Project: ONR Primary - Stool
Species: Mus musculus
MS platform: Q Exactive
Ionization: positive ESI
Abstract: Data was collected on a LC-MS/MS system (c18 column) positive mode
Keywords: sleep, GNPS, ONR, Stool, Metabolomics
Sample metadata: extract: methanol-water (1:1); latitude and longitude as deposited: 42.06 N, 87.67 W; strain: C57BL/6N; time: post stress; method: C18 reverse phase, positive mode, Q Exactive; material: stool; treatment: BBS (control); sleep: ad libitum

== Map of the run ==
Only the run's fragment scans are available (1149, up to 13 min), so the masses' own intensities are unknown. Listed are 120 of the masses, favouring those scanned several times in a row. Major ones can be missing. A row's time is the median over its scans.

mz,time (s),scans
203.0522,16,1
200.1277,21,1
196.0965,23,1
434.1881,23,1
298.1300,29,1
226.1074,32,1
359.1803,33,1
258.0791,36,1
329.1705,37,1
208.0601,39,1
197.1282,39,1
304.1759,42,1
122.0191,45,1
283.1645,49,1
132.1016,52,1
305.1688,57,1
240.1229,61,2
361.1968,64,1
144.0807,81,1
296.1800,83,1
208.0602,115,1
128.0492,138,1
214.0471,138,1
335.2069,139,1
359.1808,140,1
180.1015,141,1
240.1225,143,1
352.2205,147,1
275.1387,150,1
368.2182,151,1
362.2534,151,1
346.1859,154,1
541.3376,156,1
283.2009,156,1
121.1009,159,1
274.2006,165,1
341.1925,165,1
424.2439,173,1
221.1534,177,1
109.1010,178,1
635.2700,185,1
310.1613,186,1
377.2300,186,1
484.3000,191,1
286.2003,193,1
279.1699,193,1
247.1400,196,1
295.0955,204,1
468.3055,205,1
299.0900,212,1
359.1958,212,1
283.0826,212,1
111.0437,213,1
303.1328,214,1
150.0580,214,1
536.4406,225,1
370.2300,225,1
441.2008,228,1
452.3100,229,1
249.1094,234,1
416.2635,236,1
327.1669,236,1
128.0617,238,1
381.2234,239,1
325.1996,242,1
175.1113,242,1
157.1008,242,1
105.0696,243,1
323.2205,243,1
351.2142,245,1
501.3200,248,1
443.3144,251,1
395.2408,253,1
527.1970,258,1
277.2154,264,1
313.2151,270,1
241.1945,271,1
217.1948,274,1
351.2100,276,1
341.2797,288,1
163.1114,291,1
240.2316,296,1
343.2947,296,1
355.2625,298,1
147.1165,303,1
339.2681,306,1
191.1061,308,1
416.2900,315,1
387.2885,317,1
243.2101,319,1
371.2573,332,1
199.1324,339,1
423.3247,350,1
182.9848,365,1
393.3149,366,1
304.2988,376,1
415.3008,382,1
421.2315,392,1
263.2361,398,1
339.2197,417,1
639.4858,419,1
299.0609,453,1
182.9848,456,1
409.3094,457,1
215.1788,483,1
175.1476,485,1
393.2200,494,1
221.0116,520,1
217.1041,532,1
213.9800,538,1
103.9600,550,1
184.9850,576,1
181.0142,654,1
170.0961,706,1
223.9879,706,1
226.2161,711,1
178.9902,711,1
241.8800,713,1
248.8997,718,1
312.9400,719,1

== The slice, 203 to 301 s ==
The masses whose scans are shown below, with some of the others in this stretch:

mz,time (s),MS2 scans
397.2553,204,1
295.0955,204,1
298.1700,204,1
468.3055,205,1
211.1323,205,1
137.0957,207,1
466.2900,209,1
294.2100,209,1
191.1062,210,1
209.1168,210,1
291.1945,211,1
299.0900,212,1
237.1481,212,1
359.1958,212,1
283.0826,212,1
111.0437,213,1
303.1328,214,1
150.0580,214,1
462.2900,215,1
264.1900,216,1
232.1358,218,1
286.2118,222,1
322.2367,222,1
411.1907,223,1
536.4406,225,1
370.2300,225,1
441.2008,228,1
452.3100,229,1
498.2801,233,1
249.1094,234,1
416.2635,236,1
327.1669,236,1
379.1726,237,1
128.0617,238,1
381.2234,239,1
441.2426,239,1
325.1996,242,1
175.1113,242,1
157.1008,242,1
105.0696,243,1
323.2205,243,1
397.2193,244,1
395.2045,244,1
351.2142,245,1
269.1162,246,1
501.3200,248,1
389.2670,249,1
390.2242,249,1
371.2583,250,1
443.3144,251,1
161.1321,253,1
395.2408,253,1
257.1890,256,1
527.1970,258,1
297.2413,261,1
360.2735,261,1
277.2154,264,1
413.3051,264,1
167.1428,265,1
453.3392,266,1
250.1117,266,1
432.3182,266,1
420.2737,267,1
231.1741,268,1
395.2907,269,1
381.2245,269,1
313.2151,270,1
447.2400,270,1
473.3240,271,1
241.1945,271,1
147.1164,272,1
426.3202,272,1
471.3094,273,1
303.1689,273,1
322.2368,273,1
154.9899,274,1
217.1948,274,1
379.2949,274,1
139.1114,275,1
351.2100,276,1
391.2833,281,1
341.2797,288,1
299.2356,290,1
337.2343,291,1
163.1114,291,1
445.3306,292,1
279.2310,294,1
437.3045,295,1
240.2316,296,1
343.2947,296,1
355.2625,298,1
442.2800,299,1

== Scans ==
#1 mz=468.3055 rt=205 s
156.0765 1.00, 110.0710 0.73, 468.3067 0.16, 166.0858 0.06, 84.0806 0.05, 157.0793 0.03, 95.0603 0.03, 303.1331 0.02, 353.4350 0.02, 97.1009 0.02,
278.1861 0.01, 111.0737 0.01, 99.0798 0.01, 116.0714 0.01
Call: The ion is C24H42N3O6+. Confidence 1.00.
Fragment ions: m/z 468.3067 C24H42N3O6+ precursor; m/z 166.0858 C9H12NO2+; m/z 156.0765 C6H10N3O2+; m/z 110.0710 C5H8N3+; m/z 84.0806 C5H10N+

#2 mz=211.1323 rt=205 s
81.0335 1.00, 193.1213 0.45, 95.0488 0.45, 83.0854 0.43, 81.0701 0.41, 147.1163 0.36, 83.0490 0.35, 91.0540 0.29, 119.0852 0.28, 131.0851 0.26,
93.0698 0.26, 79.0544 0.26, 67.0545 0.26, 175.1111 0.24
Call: The ion is C12H19O3+. Confidence 1.00.
Fragment ions: m/z 193.1213 C12H17O2+ (loss of H2O); m/z 175.1111 C12H15O+ (loss of 2 H2O); m/z 147.1163 C11H15+ (loss of CH2O2 + H2O); m/z 131.0851 C10H11+; m/z 119.0852 C9H11+ (loss of C3H8O3); m/z 95.0488 C6H7O+; m/z 93.0698 C7H9+; m/z 91.0540 C7H7+; m/z 83.0854 C6H11+; m/z 83.0490 C5H7O+; m/z 81.0701 C6H9+; m/z 81.0335 C5H5O+; m/z 79.0544 C6H7+; m/z 67.0545 C5H7+
Chance of each structure for C12H18O3 [M+H]+: 2-furan-octanoic acid, O=C(O)CCCCCCCc1ccco1 47%; other 53%

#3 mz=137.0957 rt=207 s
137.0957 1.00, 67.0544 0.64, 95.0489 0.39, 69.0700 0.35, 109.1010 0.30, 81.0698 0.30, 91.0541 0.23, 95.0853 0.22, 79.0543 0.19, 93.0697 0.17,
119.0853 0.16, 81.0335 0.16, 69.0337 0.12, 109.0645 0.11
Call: The ion is C9H13O+. Confidence 1.00.
Fragment ions: m/z 137.0957 C9H13O+ precursor; m/z 119.0853 C9H11+ (loss of H2O); m/z 109.1010 C8H13+ (loss of CO); m/z 109.0645 C7H9O+ (loss of C2H4); m/z 95.0853 C7H11+ (loss of C2H2O); m/z 95.0489 C6H7O+ (loss of C3H6); m/z 93.0697 C7H9+ (loss of C2H4O); m/z 91.0541 C7H7+ (loss of C2H6O); m/z 81.0698 C6H9+ (loss of C3H4O); m/z 81.0335 C5H5O+ (loss of C4H8); m/z 79.0543 C6H7+ (loss of C3H6O); m/z 69.0700 C5H9+ (loss of C4H4O); m/z 69.0337 C4H5O+ (loss of C5H8); m/z 67.0544 C5H7+ (loss of C4H6O)

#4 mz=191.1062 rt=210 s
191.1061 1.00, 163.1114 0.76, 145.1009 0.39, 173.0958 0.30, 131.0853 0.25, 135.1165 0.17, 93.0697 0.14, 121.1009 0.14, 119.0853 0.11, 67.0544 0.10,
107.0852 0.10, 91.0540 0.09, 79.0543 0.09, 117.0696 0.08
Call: The ion is C12H15O2+. Confidence 1.00.
Fragment ions: m/z 191.1061 C12H15O2+ precursor; m/z 173.0958 C12H13O+ (loss of H2O); m/z 163.1114 C11H15O+ (loss of CO); m/z 145.1009 C11H13+ (loss of CH2O2); m/z 135.1165 C10H15+ (loss of C2O2); m/z 131.0853 C10H11+ (loss of C2H4O2); m/z 121.1009 C9H13+ (loss of C3H2O2); m/z 119.0853 C9H11+ (loss of C3H4O2); m/z 117.0696 C9H9+ (loss of C3H6O2); m/z 107.0852 C8H11+ (loss of C4H4O2); m/z 93.0697 C7H9+ (loss of C5H6O2); m/z 91.0540 C7H7+; m/z 79.0543 C6H7+; m/z 67.0544 C5H7+

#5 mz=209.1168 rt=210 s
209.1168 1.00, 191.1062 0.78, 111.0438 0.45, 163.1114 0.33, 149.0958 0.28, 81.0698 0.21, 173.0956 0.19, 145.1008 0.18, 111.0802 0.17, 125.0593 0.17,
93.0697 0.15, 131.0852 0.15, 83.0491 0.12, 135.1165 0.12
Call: The ion is C12H17O3+. Confidence 1.00.
Fragment ions: m/z 209.1168 C12H17O3+ precursor; m/z 191.1062 C12H15O2+ (loss of H2O); m/z 173.0956 C12H13O+ (loss of 2 H2O); m/z 163.1114 C11H15O+ (loss of CH2O2); m/z 149.0958 C10H13O+ (loss of C2H4O2); m/z 145.1008 C11H13+ (loss of CH2O2 + H2O); m/z 135.1165 C10H15+ (loss of C2H2O3); m/z 131.0852 C10H11+ (loss of C2H6O3); m/z 125.0593 C7H9O2+ (loss of C5H8O); m/z 111.0802 C7H11O+ (loss of C5H6O2); m/z 111.0438 C6H7O2+ (loss of C6H10O); m/z 93.0697 C7H9+; m/z 83.0491 C5H7O+; m/z 81.0698 C6H9+

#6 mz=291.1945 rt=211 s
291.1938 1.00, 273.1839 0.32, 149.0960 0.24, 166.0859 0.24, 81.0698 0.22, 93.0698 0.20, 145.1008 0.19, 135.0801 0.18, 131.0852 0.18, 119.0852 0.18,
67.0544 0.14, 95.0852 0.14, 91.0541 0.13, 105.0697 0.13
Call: The ion is C18H27O3+. Confidence 0.97.
Fragment ions: m/z 291.1938 C18H27O3+ precursor; m/z 273.1839 C18H25O2+ (loss of H2O); m/z 149.0960 C10H13O+; m/z 145.1008 C11H13+; m/z 135.0801 C9H11O+; m/z 131.0852 C10H11+; m/z 119.0852 C9H11+; m/z 105.0697 C8H9+; m/z 95.0852 C7H11+; m/z 93.0698 C7H9+; m/z 91.0541 C7H7+; m/z 81.0698 C6H9+; m/z 67.0544 C5H7+

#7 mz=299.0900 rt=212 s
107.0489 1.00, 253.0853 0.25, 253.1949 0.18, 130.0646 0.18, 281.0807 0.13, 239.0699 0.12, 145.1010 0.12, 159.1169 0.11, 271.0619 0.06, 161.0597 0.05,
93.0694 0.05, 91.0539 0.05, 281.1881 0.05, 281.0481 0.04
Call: Ion formula probably C17H15O5+. Confidence 0.53.
Fragment ions: m/z 281.0807 C17H13O4+ (loss of H2O); m/z 253.0853 C16H13O3+ (loss of CH2O2); m/z 239.0699 C15H11O3+ (loss of C2H4O2); m/z 161.0597 C10H9O2+; m/z 107.0489 C7H7O+; m/z 93.0694 C7H9+; m/z 91.0539 C7H7+

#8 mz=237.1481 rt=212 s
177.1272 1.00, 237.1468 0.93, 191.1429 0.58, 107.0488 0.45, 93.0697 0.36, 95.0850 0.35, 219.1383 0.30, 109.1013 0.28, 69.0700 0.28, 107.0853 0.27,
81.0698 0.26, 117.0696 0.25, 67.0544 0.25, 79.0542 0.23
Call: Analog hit: 5-(6-Methyl-6-hydroxyheptyl)furan-2(5H)-one | CC(C)(O)CCCCCC1C=CC(=O)O1 | [M+H-H2O]+ | delta +42.0106 | +C2H2O. Ion formula C14H21O3+. The formula is firmer than the structure.
Fragment ions: m/z 237.1468 C14H21O3+ precursor; m/z 219.1383 C14H19O2+ (loss of H2O); m/z 191.1429 C13H19O+ (loss of CH2O2); m/z 177.1272 C12H17O+ (loss of C2H4O2); m/z 117.0696 C9H9+; m/z 109.1013 C8H13+; m/z 107.0853 C8H11+; m/z 107.0488 C7H7O+; m/z 95.0850 C7H11+; m/z 93.0697 C7H9+; m/z 81.0698 C6H9+; m/z 79.0542 C6H7+; m/z 69.0700 C5H9+; m/z 67.0544 C5H7+

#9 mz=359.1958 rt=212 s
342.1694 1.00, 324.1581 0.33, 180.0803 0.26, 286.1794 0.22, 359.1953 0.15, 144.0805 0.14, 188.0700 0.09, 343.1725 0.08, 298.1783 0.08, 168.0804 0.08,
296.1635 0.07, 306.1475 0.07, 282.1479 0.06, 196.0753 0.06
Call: Likely formula C20H26N2O4 ([M+H]+, ion C20H27N2O4+). Confidence 0.89.
Fragment ions: m/z 359.1953 C20H27N2O4+ precursor; m/z 342.1694 C20H24NO4+ (loss of NH3); m/z 324.1581 C20H22NO3+ (loss of H2O + NH3); m/z 306.1475 C20H20NO2+ (loss of 2 H2O + NH3); m/z 298.1783 C19H24NO2+ (loss of CH3NO2); m/z 296.1635 C19H22NO2+ (loss of CH5NO2); m/z 286.1794 C18H24NO2+ (loss of C2H3NO2); m/z 282.1479 C18H20NO2+ (loss of C2H7NO2); m/z 196.0753 C13H10NO+; m/z 188.0700 C11H10NO2+; m/z 180.0803 C13H10N+; m/z 168.0804 C12H10N+; m/z 144.0805 C10H10N+
Chance of each structure for C20H26N2O4 [M+H]+: O=C(O)CCCCCCCC1NC(C(=O)O)Cc2c1[nH]c1ccccc21 (in silico) 17%; other 83%

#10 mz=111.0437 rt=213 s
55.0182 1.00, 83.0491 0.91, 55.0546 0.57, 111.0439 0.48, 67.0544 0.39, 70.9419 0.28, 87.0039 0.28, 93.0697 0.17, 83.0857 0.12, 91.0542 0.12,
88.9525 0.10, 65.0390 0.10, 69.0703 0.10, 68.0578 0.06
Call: The ion is C6H7O2+. Confidence 1.00.
Fragment ions: m/z 111.0439 C6H7O2+ precursor; m/z 83.0491 C5H7O+ (loss of CO); m/z 67.0544 C5H7+ (loss of CO2); m/z 65.0390 C5H5+ (loss of CH2O2); m/z 55.0546 C4H7+ (loss of C2O2); m/z 55.0182 C3H3O+ (loss of C3H4O)

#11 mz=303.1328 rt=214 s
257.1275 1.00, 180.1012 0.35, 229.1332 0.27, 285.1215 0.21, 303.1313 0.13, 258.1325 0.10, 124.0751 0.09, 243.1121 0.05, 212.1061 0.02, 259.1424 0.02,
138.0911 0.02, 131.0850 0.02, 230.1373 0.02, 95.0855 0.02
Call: Likely formula C16H18N2O4 ([M+H]+, ion C16H19N2O4+). Confidence 0.93.
Fragment ions: m/z 303.1313 C16H19N2O4+ precursor; m/z 257.1275 C15H17N2O2+ (loss of CH2O2); m/z 243.1121 C14H15N2O2+ (loss of C2H4O2); m/z 229.1332 C14H17N2O+ (loss of C2H2O3); m/z 180.1012 C10H14NO2+; m/z 124.0751 C7H10NO+
Chance of each structure for C16H18N2O4 [M+H]+: C=CC1=C(C)C(=CC2=C(C)C(CCC(=O)O)C(=O)N2)NC1=O 17%; other 83%

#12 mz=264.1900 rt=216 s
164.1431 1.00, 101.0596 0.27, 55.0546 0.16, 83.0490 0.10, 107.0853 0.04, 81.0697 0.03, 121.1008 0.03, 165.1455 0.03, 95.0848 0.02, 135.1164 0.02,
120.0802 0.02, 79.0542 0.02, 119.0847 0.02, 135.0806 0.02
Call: By mass alone: 101.0596 C5H9O2+, 55.0546 C4H7+.

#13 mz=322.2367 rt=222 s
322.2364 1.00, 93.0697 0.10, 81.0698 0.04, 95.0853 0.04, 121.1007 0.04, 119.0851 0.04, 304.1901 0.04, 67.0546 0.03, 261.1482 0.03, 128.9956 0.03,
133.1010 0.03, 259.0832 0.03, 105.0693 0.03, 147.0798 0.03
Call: The ion is C19H32NO3+. Confidence 0.99.
Fragment ions: m/z 322.2364 C19H32NO3+ precursor; m/z 147.0798 C10H11O+; m/z 133.1010 C10H13+; m/z 121.1007 C9H13+; m/z 119.0851 C9H11+; m/z 105.0693 C8H9+; m/z 95.0853 C7H11+; m/z 93.0697 C7H9+; m/z 81.0698 C6H9+; m/z 67.0546 C5H7+

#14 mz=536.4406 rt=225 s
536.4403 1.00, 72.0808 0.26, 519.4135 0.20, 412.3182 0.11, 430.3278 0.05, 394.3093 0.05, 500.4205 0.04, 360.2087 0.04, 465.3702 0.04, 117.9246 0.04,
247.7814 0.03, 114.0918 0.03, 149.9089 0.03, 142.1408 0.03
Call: Likely formula C31H57N3O4 ([M+H]+, ion C31H58N3O4+). Confidence 0.88. Class: Steroids and steroid derivatives.
Fragment ions: m/z 536.4403 C31H58N3O4+ precursor; m/z 519.4135 C31H55N2O4+ (loss of NH3); m/z 500.4205 C31H54N3O2+ (loss of 2 H2O); m/z 114.0918 C6H12NO+; m/z 72.0808 C4H10N+
Chance of each structure for C31H57N3O4 [M+H]+: CC(CCC(=O)NCCCNCCCCN)C1CCC2C3C(O)C(O)C4CC(O)CCC4(C)C3CCC12C (in silico) 10%; CC(CCC(=O)NCCCNCCCCN)C1C(O)CC2C3C(O)CC4CC(O)CCC4(C)C3CCC21C (in silico) 5%; other 85%

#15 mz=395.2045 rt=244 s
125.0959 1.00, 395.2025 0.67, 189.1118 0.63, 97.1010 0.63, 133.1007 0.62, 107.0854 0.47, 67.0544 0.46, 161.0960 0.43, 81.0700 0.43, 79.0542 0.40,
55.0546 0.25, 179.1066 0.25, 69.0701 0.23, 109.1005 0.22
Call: Formula C21H30O7 ([M+H]+), rings plus double bonds: 7. No structure assigned.
Fragment ions: m/z 395.2025 C21H31O7+ precursor; m/z 189.1118 C9H17O4+; m/z 179.1066 C11H15O2+; m/z 161.0960 C11H13O+; m/z 133.1007 C10H13+; m/z 125.0959 C8H13O+; m/z 109.1005 C8H13+; m/z 107.0854 C8H11+; m/z 97.1010 C7H13+; m/z 81.0700 C6H9+; m/z 79.0542 C6H7+; m/z 69.0701 C5H9+; m/z 67.0544 C5H7+; m/z 55.0546 C4H7+

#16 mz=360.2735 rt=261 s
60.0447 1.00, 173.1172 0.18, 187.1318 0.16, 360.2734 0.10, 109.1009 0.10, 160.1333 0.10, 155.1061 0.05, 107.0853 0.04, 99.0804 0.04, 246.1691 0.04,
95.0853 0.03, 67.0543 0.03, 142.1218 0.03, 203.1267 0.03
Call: The ion is C19H38NO5+. Confidence 0.97.
Fragment ions: m/z 360.2734 C19H38NO5+ precursor; m/z 187.1318 C10H19O3+; m/z 173.1172 C9H17O3+; m/z 160.1333 C8H18NO2+; m/z 155.1061 C9H15O2+; m/z 109.1009 C8H13+; m/z 107.0853 C8H11+; m/z 99.0804 C6H11O+; m/z 60.0447 C2H6NO+

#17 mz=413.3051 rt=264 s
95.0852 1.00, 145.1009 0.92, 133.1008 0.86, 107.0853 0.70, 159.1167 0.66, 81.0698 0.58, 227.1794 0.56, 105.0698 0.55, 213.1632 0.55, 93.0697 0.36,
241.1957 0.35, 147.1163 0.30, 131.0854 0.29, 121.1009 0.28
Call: Candidate ion formulas, none certain: C27H41O3+, score 0.65. Assuming C27H41O3+: peaks explained: 241.1957 C18H25+, 227.1794 C17H23+, 213.1632 C16H21+, 159.1167 C12H15+, 147.1163 C11H15+, 145.1009 C11H13+, 133.1008 C10H13+, 131.0854 C10H11+, 121.1009 C9H13+, 107.0853 C8H11+, 105.0698 C8H9+, 95.0852 C7H11+, 93.0697 C7H9+, 81.0698 C6H9+.

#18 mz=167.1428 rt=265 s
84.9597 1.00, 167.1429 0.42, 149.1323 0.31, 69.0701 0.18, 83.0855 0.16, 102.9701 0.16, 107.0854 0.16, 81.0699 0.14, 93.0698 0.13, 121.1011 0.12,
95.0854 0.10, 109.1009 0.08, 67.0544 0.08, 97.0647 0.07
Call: The ion is C11H19O+. Confidence 1.00.
Fragment ions: m/z 167.1429 C11H19O+ precursor; m/z 149.1323 C11H17+ (loss of H2O); m/z 121.1011 C9H13+ (loss of C2H6O); m/z 109.1009 C8H13+ (loss of C3H6O); m/z 107.0854 C8H11+ (loss of C3H8O); m/z 97.0647 C6H9O+ (loss of C5H10); m/z 95.0854 C7H11+ (loss of C4H8O); m/z 93.0698 C7H9+ (loss of C4H10O); m/z 83.0855 C6H11+ (loss of C5H8O); m/z 81.0699 C6H9+ (loss of C5H10O); m/z 69.0701 C5H9+ (loss of C6H10O); m/z 67.0544 C5H7+

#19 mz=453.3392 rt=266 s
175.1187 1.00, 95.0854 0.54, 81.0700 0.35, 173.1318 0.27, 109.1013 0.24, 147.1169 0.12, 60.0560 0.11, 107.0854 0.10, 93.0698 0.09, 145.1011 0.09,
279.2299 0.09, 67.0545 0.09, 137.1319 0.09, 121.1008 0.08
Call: By mass alone: 173.1318 C13H17+, 147.1169 C11H15+, 145.1011 C11H13+, 137.1319 C10H17+, 121.1008 C9H13+, 109.1013 C8H13+, 107.0854 C8H11+, 95.0854 C7H11+, 93.0698 C7H9+, 81.0700 C6H9+, 67.0545 C5H7+.

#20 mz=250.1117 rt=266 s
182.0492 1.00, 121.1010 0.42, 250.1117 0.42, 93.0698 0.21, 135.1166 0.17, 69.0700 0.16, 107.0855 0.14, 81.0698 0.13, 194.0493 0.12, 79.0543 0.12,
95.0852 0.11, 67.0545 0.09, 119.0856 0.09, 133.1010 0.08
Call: [M+H]+ of C11H15N5S; a weak lead is N-(3-methylbut-2-enyl)-2-methylsulfanyl-7H-purin-6-amine, CSc1nc(NCC=C(C)C)c2[nH]cnc2n1 or something close to it. Confidence 0.50.
Fragment ions: m/z 250.1117 C11H16N5S+ precursor; m/z 194.0493 C7H8N5S+ (loss of C4H8); m/z 182.0492 C6H8N5S+ (loss of C5H8); m/z 107.0855 C8H11+; m/z 95.0852 C7H11+; m/z 93.0698 C7H9+; m/z 81.0698 C6H9+; m/z 79.0543 C6H7+; m/z 69.0700 C5H9+; m/z 67.0545 C5H7+
Chance of each structure for C11H15N5S [M+H]+: N-(3-methylbut-2-enyl)-2-methylsulfanyl-7H-purin-6-amine, CSc1nc(NCC=C(C)C)c2[nH]cnc2n1 41%; other 59%

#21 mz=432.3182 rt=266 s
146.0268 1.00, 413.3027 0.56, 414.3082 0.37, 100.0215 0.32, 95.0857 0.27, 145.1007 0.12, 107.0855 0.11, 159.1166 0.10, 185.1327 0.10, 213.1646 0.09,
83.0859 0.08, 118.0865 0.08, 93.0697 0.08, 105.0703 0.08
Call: The ion is C27H43O4+. What was isolated is the M+1 isotope of that ion.

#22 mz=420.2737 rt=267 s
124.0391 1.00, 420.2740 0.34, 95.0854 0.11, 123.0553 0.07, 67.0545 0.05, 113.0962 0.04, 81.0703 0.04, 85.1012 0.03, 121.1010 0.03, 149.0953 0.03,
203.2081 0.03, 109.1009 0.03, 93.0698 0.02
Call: The ion is best explained as C24H38NO5+.
Fragment ions: m/z 420.2740 C24H38NO5+ precursor; m/z 113.0962 C7H13O+; m/z 95.0854 C7H11+; m/z 67.0545 C5H7+

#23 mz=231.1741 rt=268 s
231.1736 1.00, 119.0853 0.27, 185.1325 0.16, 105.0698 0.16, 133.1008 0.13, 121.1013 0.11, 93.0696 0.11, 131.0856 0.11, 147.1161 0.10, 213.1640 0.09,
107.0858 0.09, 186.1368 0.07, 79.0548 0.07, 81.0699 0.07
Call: A weak lead: FA 16:4, C16H24O2, [M+H-H2O]+. Confidence 0.58.
Fragment ions: m/z 231.1736 C16H23O+ precursor; m/z 213.1640 C16H21+ (loss of H2O); m/z 185.1325 C14H17+ (loss of C2H6O); m/z 147.1161 C11H15+ (loss of C5H8O); m/z 133.1008 C10H13+ (loss of C6H10O); m/z 131.0856 C10H11+; m/z 121.1013 C9H13+; m/z 119.0853 C9H11+; m/z 107.0858 C8H11+; m/z 105.0698 C8H9+; m/z 93.0696 C7H9+; m/z 81.0699 C6H9+; m/z 79.0548 C6H7+

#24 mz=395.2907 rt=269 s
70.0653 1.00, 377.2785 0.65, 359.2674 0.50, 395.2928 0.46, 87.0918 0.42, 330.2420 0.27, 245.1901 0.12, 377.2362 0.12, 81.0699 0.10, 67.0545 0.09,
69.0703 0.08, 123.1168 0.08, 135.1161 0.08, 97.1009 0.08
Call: Likely formula C22H38N2O4 ([M+H]+, ion C22H39N2O4+). Confidence 0.81.
Fragment ions: m/z 395.2928 C22H39N2O4+ precursor; m/z 377.2785 C22H37N2O3+ (loss of H2O); m/z 359.2674 C22H35N2O2+ (loss of 2 H2O); m/z 330.2420 C21H32NO2+; m/z 245.1901 C17H25O+; m/z 135.1161 C10H15+; m/z 123.1168 C9H15+; m/z 97.1009 C7H13+; m/z 87.0918 C4H11N2+; m/z 81.0699 C6H9+; m/z 70.0653 C4H8N+; m/z 69.0703 C5H9+; m/z 67.0545 C5H7+

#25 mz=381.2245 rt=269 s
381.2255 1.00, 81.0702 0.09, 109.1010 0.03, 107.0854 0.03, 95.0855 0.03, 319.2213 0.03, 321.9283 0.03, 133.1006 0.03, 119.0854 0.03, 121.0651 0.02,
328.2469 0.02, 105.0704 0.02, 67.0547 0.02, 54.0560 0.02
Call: By mass alone: 133.1006 C10H13+, 121.0651 C8H9O+, 119.0854 C9H11+, 109.1010 C8H13+, 107.0854 C8H11+, 105.0704 C8H9+, 95.0855 C7H11+, 81.0702 C6H9+, 67.0547 C5H7+. Candidate ion formulas, none certain: C21H33O6+, score 0.13.

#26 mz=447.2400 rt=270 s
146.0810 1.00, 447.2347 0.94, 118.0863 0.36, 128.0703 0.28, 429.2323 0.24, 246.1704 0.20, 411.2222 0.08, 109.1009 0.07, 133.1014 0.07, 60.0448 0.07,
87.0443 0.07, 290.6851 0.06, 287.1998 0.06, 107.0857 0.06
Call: By mass alone: 146.0810 C6H12NO3+, 133.1014 C10H13+, 128.0703 C6H10NO2+, 118.0863 C5H12NO2+, 109.1009 C8H13+, 107.0857 C8H11+, 87.0443 C4H7O2+, 60.0448 C2H6NO+.

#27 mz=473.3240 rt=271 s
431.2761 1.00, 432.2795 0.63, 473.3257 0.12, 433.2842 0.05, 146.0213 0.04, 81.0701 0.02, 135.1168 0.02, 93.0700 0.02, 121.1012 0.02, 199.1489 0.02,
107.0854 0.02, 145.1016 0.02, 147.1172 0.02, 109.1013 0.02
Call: Ion formula probably C27H46NaO5+. Confidence 0.54.
Fragment ions: m/z 473.3257 C27H46NaO5+ precursor; m/z 431.2761 C24H40NaO5+ (loss of C3H6)

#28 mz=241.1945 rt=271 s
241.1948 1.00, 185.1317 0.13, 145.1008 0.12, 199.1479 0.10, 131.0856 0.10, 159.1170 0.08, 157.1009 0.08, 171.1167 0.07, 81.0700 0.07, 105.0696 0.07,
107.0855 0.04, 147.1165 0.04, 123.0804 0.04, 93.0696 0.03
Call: Likely formula C18H28O2 ([M+H-2H2O]+, ion C18H25+). Confidence 0.80.
Fragment ions: m/z 241.1948 C18H25+ precursor; m/z 199.1479 C15H19+ (loss of C3H6); m/z 185.1317 C14H17+ (loss of C4H8); m/z 171.1167 C13H15+ (loss of C5H10); m/z 159.1170 C12H15+ (loss of C6H10); m/z 157.1009 C12H13+ (loss of C6H12); m/z 147.1165 C11H15+ (loss of C7H10); m/z 145.1008 C11H13+ (loss of C7H12); m/z 131.0856 C10H11+; m/z 107.0855 C8H11+; m/z 105.0696 C8H9+; m/z 93.0696 C7H9+; m/z 81.0700 C6H9+
Chance of each structure: 19 norandrosterone, CC12CCC3C4CCC(O)CC4CCC3C1CCC2=O as [M+H-2H2O]+ 26%; CC1=C2CCC3C4=C(CCC3C2CC1)CC(O)CC4 as [M+H-H2O]+ 8%; CC12CCC3C4=C(CCCC4)CCC3C1CCC2=O as [M+H-H2O]+ 3%; other 63%

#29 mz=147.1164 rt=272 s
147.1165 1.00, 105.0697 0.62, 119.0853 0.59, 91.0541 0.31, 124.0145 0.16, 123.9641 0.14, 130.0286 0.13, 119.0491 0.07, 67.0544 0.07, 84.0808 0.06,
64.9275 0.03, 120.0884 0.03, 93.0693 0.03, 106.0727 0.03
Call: Precursor loses C2H4 to 119.0853, C3H6 to 105.0697, C4H8 to 91.0541. By mass alone: 119.0853 C9H11+, 105.0697 C8H9+, 91.0541 C7H7+, 67.0544 C5H7+. Often a marker: 91.0541 (benzyl or tropylium); isomers are possible.

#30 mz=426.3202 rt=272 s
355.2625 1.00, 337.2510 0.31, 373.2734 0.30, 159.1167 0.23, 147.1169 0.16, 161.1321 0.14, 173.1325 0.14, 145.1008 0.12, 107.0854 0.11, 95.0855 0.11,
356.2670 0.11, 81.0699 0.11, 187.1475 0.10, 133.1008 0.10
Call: [M+NH4]+ of C24H40O5, probably Muricholic acid, CC(CCC(=O)O)C1CCC2C3C(O)C(O)C4CC(O)CCC4(C)C3CCC12C. Confidence 0.73.
Fragment ions: m/z 373.2734 C24H37O3+ (loss of 2 H2O + NH3); m/z 355.2625 C24H35O2+; m/z 337.2510 C24H33O+; m/z 187.1475 C14H19+; m/z 173.1325 C13H17+; m/z 161.1321 C12H17+; m/z 159.1167 C12H15+; m/z 147.1169 C11H15+; m/z 145.1008 C11H13+; m/z 133.1008 C10H13+; m/z 107.0854 C8H11+; m/z 95.0855 C7H11+; m/z 81.0699 C6H9+
Chance of each structure for C24H40O5 [M+NH4]+: Muricholic acid, CC(CCC(=O)O)C1CCC2C3C(O)C(O)C4CC(O)CCC4(C)C3CCC12C 73%; CC(CCC(=O)O)C1CCC2C3C(O)CC4CC(O)CCC4(C)C3C(O)CC12C 5%; other 22%

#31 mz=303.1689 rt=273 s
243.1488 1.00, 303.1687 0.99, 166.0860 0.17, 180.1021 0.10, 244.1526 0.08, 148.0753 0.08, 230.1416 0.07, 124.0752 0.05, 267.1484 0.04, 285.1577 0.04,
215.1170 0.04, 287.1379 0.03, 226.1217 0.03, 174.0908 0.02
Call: [M+H]+ of C17H22N2O3; a weak lead is CCC1=C(C)C(=O)NC1=Cc1[nH]c(C)c(CCC(=O)O)c1C or something close to it. Confidence 0.52.
Fragment ions: m/z 303.1687 C17H23N2O3+ precursor; m/z 267.1484 C17H19N2O+ (loss of 2 H2O); m/z 243.1488 C15H19N2O+ (loss of C2H4O2); m/z 180.1021 C10H14NO2+; m/z 166.0860 C9H12NO2+; m/z 148.0753 C9H10NO+; m/z 124.0752 C7H10NO+
Chance of each structure for C17H22N2O3 [M+H]+: CCC1=C(C)C(=O)NC1=Cc1[nH]c(C)c(CCC(=O)O)c1C 29%; CCC1=C(CC)C(=Cc2[nH]cc(CCC(=O)O)c2C)NC1=O 5%; CCC1=C(C)C(=O)NC1=Cc1cc(C)c(CCCC(=O)O)[nH]1 4%; other 62%

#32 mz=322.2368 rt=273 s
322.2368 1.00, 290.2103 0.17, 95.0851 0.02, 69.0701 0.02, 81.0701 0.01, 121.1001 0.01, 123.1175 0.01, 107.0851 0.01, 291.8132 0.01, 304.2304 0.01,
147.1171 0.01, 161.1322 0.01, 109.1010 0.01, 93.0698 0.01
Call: Likely formula C19H31NO3 ([M+H]+, ion C19H32NO3+). Confidence 0.74.
Fragment ions: m/z 322.2368 C19H32NO3+ precursor; m/z 290.2103 C18H28NO2+ (loss of CH4O); m/z 161.1322 C12H17+; m/z 147.1171 C11H15+; m/z 123.1175 C9H15+; m/z 121.1001 C9H13+; m/z 109.1010 C8H13+; m/z 107.0851 C8H11+; m/z 95.0851 C7H11+; m/z 93.0698 C7H9+; m/z 81.0701 C6H9+; m/z 69.0701 C5H9+

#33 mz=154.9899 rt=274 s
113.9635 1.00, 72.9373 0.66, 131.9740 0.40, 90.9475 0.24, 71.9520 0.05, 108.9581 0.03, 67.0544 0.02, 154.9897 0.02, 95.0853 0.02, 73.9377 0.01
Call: Likely inorganic or metal-containing ion. Confidence 0.80.

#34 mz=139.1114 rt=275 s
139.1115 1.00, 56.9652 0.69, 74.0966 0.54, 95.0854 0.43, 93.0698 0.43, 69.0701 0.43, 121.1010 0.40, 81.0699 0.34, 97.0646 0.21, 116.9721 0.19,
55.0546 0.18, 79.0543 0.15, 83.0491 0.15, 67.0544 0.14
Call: The ion is C9H15O+. Confidence 1.00.
Fragment ions: m/z 139.1115 C9H15O+ precursor; m/z 121.1010 C9H13+ (loss of H2O); m/z 97.0646 C6H9O+ (loss of C3H6); m/z 95.0854 C7H11+ (loss of C2H4O); m/z 93.0698 C7H9+ (loss of C2H6O); m/z 83.0491 C5H7O+ (loss of C4H8); m/z 81.0699 C6H9+ (loss of C3H6O); m/z 79.0543 C6H7+ (loss of C3H8O); m/z 69.0701 C5H9+ (loss of C4H6O); m/z 67.0544 C5H7+ (loss of C4H8O); m/z 55.0546 C4H7+ (loss of C5H8O)
Chance of each structure: Trans,cis-2,6-Nonadienal, CCC=CCCC=CC=O as [M+H]+ 5%; 4-Hydroxynonenal, CCCCCC(O)C=CC=O as [M+H-H2O]+ 5%; 2-prop-2-enylcyclohexan-1-one, C=CCC1CCCCC1=O as [M+H]+ 3%; other 87%

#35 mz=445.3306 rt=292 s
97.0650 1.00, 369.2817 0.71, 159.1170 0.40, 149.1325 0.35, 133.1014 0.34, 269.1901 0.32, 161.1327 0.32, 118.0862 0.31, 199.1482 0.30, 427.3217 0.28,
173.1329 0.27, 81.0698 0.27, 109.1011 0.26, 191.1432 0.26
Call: The ion is C28H45O4+. Confidence 1.00.
Fragment ions: m/z 427.3217 C28H43O3+ (loss of H2O); m/z 269.1901 C19H25O+; m/z 199.1482 C15H19+; m/z 191.1432 C13H19O+; m/z 173.1329 C13H17+; m/z 161.1327 C12H17+; m/z 159.1170 C12H15+; m/z 149.1325 C11H17+; m/z 133.1014 C10H13+; m/z 109.1011 C8H13+; m/z 97.0650 C6H9O+; m/z 81.0698 C6H9+

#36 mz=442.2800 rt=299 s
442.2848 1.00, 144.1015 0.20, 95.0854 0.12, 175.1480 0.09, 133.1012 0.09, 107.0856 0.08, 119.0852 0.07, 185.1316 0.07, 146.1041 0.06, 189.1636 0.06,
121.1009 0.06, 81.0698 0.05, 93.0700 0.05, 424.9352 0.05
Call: By mass alone: 144.1015 C7H14NO2+, 133.1012 C10H13+, 121.1009 C9H13+, 119.0852 C9H11+, 107.0856 C8H11+, 95.0854 C7H11+, 93.0700 C7H9+, 81.0698 C6H9+.

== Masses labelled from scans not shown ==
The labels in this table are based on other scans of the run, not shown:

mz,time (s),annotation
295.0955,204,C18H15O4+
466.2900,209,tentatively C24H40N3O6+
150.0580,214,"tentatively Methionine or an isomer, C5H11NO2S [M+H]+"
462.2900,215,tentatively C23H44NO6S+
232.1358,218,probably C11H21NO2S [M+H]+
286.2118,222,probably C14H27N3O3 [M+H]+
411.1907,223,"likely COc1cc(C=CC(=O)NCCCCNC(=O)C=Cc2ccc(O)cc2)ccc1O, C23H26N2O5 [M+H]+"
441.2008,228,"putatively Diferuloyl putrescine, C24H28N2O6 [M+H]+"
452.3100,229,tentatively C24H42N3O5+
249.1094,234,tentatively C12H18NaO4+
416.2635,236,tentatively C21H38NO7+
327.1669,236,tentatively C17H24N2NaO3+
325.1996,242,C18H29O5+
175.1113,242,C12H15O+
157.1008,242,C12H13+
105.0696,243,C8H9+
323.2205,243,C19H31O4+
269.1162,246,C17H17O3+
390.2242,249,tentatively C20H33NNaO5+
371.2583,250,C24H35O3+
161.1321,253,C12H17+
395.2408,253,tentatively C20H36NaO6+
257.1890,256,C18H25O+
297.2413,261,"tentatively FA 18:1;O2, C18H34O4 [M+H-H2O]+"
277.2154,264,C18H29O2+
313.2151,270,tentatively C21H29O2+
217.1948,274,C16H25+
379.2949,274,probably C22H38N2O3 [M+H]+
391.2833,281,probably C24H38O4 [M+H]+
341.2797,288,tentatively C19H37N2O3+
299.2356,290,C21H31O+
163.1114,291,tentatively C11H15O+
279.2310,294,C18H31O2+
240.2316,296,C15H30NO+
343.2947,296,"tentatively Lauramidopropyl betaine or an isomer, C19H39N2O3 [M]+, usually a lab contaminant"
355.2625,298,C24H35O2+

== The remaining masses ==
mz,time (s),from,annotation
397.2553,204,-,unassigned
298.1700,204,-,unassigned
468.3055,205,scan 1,C24H42N3O6+
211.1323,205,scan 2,C12H19O3+
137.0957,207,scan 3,C9H13O+
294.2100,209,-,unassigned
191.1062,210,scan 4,C12H15O2+
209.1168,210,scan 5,C12H17O3+
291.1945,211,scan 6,C18H27O3+
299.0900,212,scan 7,tentatively C17H15O5+
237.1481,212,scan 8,C14H21O3+
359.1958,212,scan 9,probably C20H26N2O4 [M+H]+
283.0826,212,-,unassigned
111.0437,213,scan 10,C6H7O2+
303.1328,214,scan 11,probably C16H18N2O4 [M+H]+
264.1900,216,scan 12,unassigned
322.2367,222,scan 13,C19H32NO3+
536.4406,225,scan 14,probably C31H57N3O4 [M+H]+
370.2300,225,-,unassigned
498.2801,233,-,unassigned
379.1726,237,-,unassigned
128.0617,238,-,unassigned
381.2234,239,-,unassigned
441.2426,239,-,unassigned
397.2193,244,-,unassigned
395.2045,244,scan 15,probably C21H30O7 [M+H]+
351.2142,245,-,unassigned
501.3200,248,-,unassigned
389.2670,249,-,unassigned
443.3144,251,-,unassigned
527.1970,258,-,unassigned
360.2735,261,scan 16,C19H38NO5+
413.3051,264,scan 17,unassigned
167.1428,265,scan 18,C11H19O+
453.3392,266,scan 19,unassigned
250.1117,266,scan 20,"tentatively N-(3-methylbut-2-enyl)-2-methylsulfanyl-7H-purin-6-amine or an isomer, C11H15N5S [M+H]+"
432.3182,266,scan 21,perhaps an isotope peak of C27H43O4+
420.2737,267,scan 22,C24H38NO5+
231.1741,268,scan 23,"tentatively FA 16:4, C16H24O2 [M+H-H2O]+"
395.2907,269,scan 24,probably C22H38N2O4 [M+H]+
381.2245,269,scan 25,unassigned
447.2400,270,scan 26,unassigned
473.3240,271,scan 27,tentatively C27H46NaO5+
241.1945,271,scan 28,probably C18H28O2 [M+H-2H2O]+
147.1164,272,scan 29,unassigned
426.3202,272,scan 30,"likely Muricholic acid, C24H40O5 [M+NH4]+"
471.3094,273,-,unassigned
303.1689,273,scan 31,"tentatively CCC1=C(C)C(=O)NC1=Cc1[nH]c(C)c(CCC(=O)O)c1C or an isomer, C17H22N2O3 [M+H]+"
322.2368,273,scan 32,probably C19H31NO3 [M+H]+
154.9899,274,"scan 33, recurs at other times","probably an inorganic or metal-containing ion (perhaps background, or a peak's tail)"
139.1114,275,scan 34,C9H15O+
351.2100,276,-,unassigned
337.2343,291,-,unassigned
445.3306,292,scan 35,C28H45O4+
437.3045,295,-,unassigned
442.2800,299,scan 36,unassigned